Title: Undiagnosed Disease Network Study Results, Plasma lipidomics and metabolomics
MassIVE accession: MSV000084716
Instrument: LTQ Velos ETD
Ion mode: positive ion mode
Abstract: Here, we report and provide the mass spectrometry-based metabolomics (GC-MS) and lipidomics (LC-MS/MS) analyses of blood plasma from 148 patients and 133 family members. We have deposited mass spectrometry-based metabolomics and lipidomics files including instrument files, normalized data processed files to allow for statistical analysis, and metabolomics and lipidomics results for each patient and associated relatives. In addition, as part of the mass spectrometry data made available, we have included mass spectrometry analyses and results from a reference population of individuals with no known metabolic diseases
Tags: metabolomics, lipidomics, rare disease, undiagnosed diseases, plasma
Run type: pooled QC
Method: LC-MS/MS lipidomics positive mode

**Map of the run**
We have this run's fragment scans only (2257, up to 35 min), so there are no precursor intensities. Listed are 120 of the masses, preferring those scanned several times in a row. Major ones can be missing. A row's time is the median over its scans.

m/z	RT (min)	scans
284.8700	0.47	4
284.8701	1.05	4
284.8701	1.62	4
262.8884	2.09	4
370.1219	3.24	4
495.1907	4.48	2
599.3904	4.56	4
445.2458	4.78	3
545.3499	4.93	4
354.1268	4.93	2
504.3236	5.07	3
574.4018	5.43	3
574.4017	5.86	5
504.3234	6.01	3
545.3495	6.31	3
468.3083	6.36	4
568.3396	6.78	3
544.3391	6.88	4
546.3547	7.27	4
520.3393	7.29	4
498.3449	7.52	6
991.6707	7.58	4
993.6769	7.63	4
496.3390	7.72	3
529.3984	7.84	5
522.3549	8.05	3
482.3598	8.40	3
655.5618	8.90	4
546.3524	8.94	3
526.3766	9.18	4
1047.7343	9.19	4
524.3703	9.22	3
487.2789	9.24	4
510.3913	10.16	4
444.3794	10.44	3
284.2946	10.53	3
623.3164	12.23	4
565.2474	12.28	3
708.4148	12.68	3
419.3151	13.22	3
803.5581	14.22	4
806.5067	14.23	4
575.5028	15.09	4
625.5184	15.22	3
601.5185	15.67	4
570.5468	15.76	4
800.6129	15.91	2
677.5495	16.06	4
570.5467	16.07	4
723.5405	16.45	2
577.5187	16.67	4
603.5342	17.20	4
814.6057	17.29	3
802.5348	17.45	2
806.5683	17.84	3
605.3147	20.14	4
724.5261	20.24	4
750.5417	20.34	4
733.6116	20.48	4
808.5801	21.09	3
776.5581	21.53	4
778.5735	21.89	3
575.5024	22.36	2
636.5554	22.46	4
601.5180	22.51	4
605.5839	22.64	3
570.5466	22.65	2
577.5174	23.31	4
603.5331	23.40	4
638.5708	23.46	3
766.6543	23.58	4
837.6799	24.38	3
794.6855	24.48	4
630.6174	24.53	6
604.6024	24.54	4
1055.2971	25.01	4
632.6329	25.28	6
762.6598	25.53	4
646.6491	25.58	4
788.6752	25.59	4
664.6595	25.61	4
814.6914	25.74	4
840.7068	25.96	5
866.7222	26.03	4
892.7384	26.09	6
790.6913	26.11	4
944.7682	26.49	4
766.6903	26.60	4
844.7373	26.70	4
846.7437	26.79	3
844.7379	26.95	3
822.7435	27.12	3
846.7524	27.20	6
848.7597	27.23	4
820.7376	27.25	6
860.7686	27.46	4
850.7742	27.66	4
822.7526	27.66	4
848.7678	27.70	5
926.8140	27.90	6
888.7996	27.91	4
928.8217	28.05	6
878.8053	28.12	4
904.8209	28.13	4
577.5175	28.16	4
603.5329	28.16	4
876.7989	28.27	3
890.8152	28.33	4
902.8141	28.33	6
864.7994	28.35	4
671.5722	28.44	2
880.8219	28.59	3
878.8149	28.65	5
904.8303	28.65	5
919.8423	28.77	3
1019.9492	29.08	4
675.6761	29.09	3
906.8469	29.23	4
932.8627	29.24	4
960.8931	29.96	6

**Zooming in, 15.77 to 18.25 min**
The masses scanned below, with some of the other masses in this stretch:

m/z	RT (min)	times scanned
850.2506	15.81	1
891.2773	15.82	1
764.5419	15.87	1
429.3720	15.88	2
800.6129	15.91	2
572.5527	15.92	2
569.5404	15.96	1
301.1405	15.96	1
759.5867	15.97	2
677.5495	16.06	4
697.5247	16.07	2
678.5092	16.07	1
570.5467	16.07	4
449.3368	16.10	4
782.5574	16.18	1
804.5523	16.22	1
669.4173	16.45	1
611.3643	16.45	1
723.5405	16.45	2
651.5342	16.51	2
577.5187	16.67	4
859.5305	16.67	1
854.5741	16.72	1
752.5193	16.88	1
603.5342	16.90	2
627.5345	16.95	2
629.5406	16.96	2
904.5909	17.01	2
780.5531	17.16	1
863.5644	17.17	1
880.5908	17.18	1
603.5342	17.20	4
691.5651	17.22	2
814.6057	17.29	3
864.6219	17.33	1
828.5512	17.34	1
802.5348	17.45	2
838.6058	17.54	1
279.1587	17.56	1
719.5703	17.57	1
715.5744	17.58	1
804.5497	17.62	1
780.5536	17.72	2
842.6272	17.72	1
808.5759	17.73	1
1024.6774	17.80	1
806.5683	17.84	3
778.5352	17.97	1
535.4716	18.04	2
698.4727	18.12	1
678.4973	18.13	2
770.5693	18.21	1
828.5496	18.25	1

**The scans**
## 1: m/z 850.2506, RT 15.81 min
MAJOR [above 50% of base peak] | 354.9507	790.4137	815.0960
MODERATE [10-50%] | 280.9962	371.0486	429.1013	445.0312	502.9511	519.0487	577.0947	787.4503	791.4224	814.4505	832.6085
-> Reads as siloxane background ion. A better scan would help confirm this. (p = 0.93)

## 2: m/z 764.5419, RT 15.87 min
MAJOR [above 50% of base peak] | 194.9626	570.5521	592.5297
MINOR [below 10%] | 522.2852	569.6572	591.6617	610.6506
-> Best ion formula, uncertain: C40H79NO10P+. A better scan would help confirm this. (p = 0.70).
Fragment ions: m/z 592.5297 C37H70NO4+

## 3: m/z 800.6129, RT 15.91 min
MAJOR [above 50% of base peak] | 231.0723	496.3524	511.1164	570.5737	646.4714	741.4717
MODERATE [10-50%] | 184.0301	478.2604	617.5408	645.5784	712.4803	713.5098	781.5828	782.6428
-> Best ion formula, uncertain: C45H87NO8P+. A better scan would help confirm this.

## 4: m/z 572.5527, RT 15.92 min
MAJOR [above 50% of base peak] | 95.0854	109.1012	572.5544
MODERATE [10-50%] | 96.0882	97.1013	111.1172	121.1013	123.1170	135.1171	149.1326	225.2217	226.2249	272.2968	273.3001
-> Low-mass fragments fit 149.1326 C11H17+, 135.1171 C10H15+, 123.1170 C9H15+, 121.1013 C9H13+, 111.1172 C8H15+, 109.1012 C8H13+, 97.1013 C7H13+, 95.0854 C7H11+. No formula scored well. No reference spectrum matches.

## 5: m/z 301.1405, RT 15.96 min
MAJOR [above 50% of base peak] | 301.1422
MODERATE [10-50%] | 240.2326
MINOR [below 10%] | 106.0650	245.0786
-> Best ion formula, uncertain: C16H22NaO4+.

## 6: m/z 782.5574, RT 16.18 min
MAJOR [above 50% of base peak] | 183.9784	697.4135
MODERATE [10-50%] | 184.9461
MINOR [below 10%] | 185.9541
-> Best ion formula, uncertain: C44H79NO8P+. The selected precursor is its M+2 isotope peak.

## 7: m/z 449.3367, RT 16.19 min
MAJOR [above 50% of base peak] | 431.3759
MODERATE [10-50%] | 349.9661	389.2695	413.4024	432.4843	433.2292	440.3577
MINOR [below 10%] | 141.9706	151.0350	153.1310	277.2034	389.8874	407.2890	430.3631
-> Best ion formula, uncertain: C26H45N2O4+. A better scan would help confirm this. Some main peaks are unassigned, so the spectrum may be mixed.

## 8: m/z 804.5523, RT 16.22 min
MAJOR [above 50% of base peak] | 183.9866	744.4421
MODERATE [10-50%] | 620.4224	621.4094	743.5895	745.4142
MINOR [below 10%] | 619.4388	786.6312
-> Best ion formula, uncertain: C46H79NO8P+. A better scan would help confirm this. Some main peaks are unassigned, so the spectrum may be mixed.

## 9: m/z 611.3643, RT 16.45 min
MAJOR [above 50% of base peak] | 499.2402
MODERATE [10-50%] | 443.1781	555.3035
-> Best ion formula, uncertain: C40H52O3P+. (p = 0.66). Class: Benzene and substituted derivatives.
Fragment ions: m/z 443.1781 C28H28O3P+ | m/z 499.2402 C32H36O3P+ | m/z 555.3035 C36H44O3P+
Structure candidates for C40H51O3P [M+H]+, most likely first: CC(C)(C)c1ccc(OP(Oc2ccc(-c3ccccc3)cc2)Oc2ccc(C(C)(C)C)cc2C(C)(C)C)c(C(C)(C)C)c1 (in silico): 0.10 | other: 0.90

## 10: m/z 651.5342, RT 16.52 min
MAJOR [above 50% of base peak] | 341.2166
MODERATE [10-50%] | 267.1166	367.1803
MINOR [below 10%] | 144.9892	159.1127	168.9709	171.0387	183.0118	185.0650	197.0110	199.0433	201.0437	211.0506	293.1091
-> The ion is C43H71O4+. A better scan would help confirm this. Some main peaks are unassigned, so the spectrum may be mixed.

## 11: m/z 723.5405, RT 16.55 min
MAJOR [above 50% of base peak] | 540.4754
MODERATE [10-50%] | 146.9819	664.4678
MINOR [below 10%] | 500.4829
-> A weak lead: SM 34:2;O2, C39H77N2O6P, [M+Na]+. (p = 0.54).
Fragment ions: m/z 146.9819 C2H5NaO4P+ | m/z 540.4754 C34H63NNaO2+ | m/z 664.4678 C36H68NNaO6P+

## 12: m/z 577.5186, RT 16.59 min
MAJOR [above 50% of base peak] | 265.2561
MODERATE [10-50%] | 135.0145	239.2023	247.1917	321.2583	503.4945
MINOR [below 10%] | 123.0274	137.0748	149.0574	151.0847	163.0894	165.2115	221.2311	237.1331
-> Best ion formula, uncertain: C37H69O4+. A better scan would help confirm this. Some main peaks are unassigned, so the spectrum may be mixed.

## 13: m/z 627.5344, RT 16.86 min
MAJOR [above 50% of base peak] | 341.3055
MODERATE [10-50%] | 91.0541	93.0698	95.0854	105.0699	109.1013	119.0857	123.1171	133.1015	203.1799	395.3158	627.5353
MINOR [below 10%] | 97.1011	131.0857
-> Best ion formula, uncertain: C41H71O4+.
Fragment ions: m/z 91.0541 C7H7+ | m/z 93.0698 C7H9+ | m/z 95.0854 C7H11+ | m/z 97.1011 C7H13+ | m/z 105.0699 C8H9+ | m/z 109.1013 C8H13+ | m/z 119.0857 C9H11+ | m/z 123.1171 C9H15+ | m/z 131.0857 C10H11+ | m/z 133.1015 C10H13+ | m/z 203.1799 C15H23+ | m/z 341.3055 C21H41O3+ | m/z 395.3158 C24H43O4+ | m/z 627.5353 C41H71O4+ precursor

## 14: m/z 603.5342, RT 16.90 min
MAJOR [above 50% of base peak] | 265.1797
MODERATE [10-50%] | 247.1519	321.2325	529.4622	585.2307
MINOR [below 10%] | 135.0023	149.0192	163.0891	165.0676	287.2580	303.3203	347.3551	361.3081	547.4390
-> Best ion formula, uncertain: C39H71O4+.
Fragment ions: m/z 265.1797 C16H25O3+ | m/z 529.4622 C35H61O3+

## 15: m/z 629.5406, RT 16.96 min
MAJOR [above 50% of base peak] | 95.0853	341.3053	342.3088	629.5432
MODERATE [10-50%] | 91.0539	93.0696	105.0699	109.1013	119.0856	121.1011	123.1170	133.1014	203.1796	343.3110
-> Best ion formula, uncertain: C41H71O4+. (p = 0.82) Class: Glycerolipids. The selected precursor is its M+2 isotope peak.

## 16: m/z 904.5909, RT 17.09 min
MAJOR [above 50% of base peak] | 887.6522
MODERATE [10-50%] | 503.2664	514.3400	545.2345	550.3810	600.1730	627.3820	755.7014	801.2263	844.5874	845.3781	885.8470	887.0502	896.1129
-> Best ion formula, uncertain: C47H87NO13P+. Some main peaks are unassigned, so the spectrum may be mixed.

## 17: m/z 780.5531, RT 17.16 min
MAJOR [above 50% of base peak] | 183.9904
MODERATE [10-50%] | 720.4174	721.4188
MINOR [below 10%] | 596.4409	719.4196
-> Best ion formula, uncertain: C44H79NO8P+.

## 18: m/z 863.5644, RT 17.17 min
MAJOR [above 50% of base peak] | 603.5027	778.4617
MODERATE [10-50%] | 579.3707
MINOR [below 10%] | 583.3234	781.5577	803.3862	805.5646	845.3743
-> Best ion formula, uncertain: C45H84O13P+. A better scan would help confirm this.

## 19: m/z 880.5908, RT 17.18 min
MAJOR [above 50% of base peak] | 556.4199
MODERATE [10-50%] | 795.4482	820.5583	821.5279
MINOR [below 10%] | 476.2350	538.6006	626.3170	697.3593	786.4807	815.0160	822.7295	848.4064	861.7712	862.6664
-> Best ion formula, uncertain: C45H87NO13P+. A better scan would help confirm this. (p = 0.69).
Fragment ions: m/z 556.4199 C31H58NO7+

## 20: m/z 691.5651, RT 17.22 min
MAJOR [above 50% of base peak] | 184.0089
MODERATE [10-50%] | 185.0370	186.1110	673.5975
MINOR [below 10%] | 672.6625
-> Reads as inorganic or metal-containing ion. A better scan would help confirm this. (p = 0.66)

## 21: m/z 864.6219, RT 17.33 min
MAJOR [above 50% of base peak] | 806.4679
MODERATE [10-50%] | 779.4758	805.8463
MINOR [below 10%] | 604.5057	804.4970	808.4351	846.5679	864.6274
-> Best ion formula, uncertain: C46H90NO11S+. A better scan would help confirm this. Some main peaks are unassigned, so the spectrum may be mixed.

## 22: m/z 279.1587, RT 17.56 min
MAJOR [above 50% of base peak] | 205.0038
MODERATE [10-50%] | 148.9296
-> Best ion formula, uncertain: C16H23O4+. Some main peaks are unassigned, so the spectrum may be mixed.

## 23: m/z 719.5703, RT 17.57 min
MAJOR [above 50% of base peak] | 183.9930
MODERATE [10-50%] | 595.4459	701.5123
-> Likely formula C39H79N2O7P ([M+H]+, ion C39H80N2O7P+). A better scan would help confirm this. (p = 0.76).
Fragment ions: m/z 183.9930 C7H5O4P+• | m/z 595.4459 C30H64N2O7P+

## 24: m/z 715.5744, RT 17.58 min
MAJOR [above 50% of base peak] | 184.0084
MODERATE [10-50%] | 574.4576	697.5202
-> Best ion formula, uncertain: C40H80N2O6P+. A better scan would help confirm this.

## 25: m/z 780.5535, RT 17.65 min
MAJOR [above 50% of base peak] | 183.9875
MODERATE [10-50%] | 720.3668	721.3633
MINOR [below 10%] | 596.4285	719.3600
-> Best ion formula, uncertain: C44H79NO8P+.

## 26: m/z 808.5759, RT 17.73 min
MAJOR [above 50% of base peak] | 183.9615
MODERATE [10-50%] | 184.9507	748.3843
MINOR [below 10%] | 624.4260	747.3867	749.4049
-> Best ion formula, uncertain: C46H81NO8P+. The selected precursor is its M+2 isotope peak.

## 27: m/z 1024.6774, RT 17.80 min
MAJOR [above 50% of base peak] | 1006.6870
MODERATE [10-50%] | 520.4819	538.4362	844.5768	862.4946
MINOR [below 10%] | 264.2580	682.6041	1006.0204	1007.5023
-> Best ion formula, uncertain: C52H98NO18+. A better scan would help confirm this. Some main peaks are unassigned, so the spectrum may be mixed.

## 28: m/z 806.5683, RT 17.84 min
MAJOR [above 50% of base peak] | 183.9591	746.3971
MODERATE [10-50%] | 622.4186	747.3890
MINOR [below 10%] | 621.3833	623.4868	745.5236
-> Best ion formula, uncertain: C46H81NO8P+. A better scan would help confirm this. Some main peaks are unassigned, so the spectrum may be mixed.

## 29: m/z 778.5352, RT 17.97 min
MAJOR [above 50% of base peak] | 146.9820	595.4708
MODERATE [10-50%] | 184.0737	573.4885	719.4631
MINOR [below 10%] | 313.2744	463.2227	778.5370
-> Best ion formula, uncertain: C42H78NNaO8P+. (p = 0.51). Class: Glycerophospholipids.
Fragment ions: m/z 146.9820 C2H5NaO4P+ | m/z 463.2227 C23H37NaO6P+ | m/z 573.4885 C37H65O4+ | m/z 719.4631 C39H69NaO8P+ | m/z 778.5370 C42H78NNaO8P+ precursor

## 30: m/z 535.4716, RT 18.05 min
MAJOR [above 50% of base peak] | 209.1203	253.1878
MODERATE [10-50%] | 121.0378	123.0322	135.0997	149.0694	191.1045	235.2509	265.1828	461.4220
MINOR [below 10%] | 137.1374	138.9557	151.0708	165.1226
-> The ion is C34H63O4+. A better scan would help confirm this. Some main peaks are unassigned, so the spectrum may be mixed.

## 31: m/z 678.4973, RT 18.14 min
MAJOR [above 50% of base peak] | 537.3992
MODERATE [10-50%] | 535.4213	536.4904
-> Best ion formula, uncertain: C36H71NO8P+. The selected precursor is its M+2 isotope peak.

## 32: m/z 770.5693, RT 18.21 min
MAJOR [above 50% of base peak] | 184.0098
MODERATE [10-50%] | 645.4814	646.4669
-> Best ion formula, uncertain: C43H81NO8P+. A better scan would help confirm this.

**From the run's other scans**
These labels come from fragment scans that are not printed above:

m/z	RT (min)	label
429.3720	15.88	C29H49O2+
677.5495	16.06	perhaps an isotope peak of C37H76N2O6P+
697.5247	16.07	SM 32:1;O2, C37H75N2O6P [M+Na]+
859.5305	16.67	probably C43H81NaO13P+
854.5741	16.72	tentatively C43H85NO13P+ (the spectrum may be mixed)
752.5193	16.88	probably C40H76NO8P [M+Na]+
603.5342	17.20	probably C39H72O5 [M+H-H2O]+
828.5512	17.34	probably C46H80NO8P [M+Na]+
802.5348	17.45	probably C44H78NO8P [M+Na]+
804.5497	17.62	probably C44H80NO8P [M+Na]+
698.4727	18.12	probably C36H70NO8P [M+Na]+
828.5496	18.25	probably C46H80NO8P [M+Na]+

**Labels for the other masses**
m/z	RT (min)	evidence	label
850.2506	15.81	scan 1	probably a siloxane background ion
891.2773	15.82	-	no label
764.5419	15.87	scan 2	tentatively C40H79NO10P+
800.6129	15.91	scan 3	tentatively C45H87NO8P+
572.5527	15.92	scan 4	no label
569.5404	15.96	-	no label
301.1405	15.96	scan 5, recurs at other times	tentatively C16H22NaO4+ (perhaps background, or a peak's tail)
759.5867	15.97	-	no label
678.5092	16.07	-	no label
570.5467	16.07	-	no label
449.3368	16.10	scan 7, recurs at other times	tentatively C26H45N2O4+ (the spectrum may be mixed) (perhaps background, or a peak's tail)
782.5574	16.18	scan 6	perhaps an isotope peak of C44H79NO8P+
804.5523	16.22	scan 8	tentatively C46H79NO8P+ (the spectrum may be mixed)
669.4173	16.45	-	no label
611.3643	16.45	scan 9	tentatively C40H52O3P+
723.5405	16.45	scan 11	tentatively SM 34:2;O2, C39H77N2O6P [M+Na]+
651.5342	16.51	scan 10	probably C43H71O4+ (the spectrum may be mixed)
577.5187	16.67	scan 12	tentatively C37H69O4+ (the spectrum may be mixed)
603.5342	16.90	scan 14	tentatively C39H71O4+
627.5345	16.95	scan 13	tentatively C41H71O4+
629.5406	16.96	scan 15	perhaps an isotope peak of C41H71O4+
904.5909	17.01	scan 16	tentatively C47H87NO13P+ (the spectrum may be mixed)
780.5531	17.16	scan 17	tentatively C44H79NO8P+
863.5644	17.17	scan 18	tentatively C45H84O13P+
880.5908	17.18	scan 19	tentatively C45H87NO13P+
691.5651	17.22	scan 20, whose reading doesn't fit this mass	no label
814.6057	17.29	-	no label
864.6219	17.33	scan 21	tentatively C46H90NO11S+ (the spectrum may be mixed)
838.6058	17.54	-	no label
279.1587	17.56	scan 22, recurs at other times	tentatively C16H23O4+ (the spectrum may be mixed) (perhaps background, or a peak's tail)
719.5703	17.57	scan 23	probably C39H79N2O7P [M+H]+
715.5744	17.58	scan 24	tentatively C40H80N2O6P+
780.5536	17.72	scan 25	tentatively C44H79NO8P+
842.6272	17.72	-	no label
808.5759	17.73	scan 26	perhaps an isotope peak of C46H81NO8P+
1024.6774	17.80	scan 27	tentatively C52H98NO18+ (the spectrum may be mixed)
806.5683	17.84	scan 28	tentatively C46H81NO8P+ (the spectrum may be mixed)
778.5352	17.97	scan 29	tentatively C42H78NNaO8P+
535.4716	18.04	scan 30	probably C34H63O4+ (the spectrum may be mixed)
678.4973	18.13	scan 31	perhaps an isotope peak of C36H71NO8P+
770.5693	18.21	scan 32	tentatively C43H81NO8P+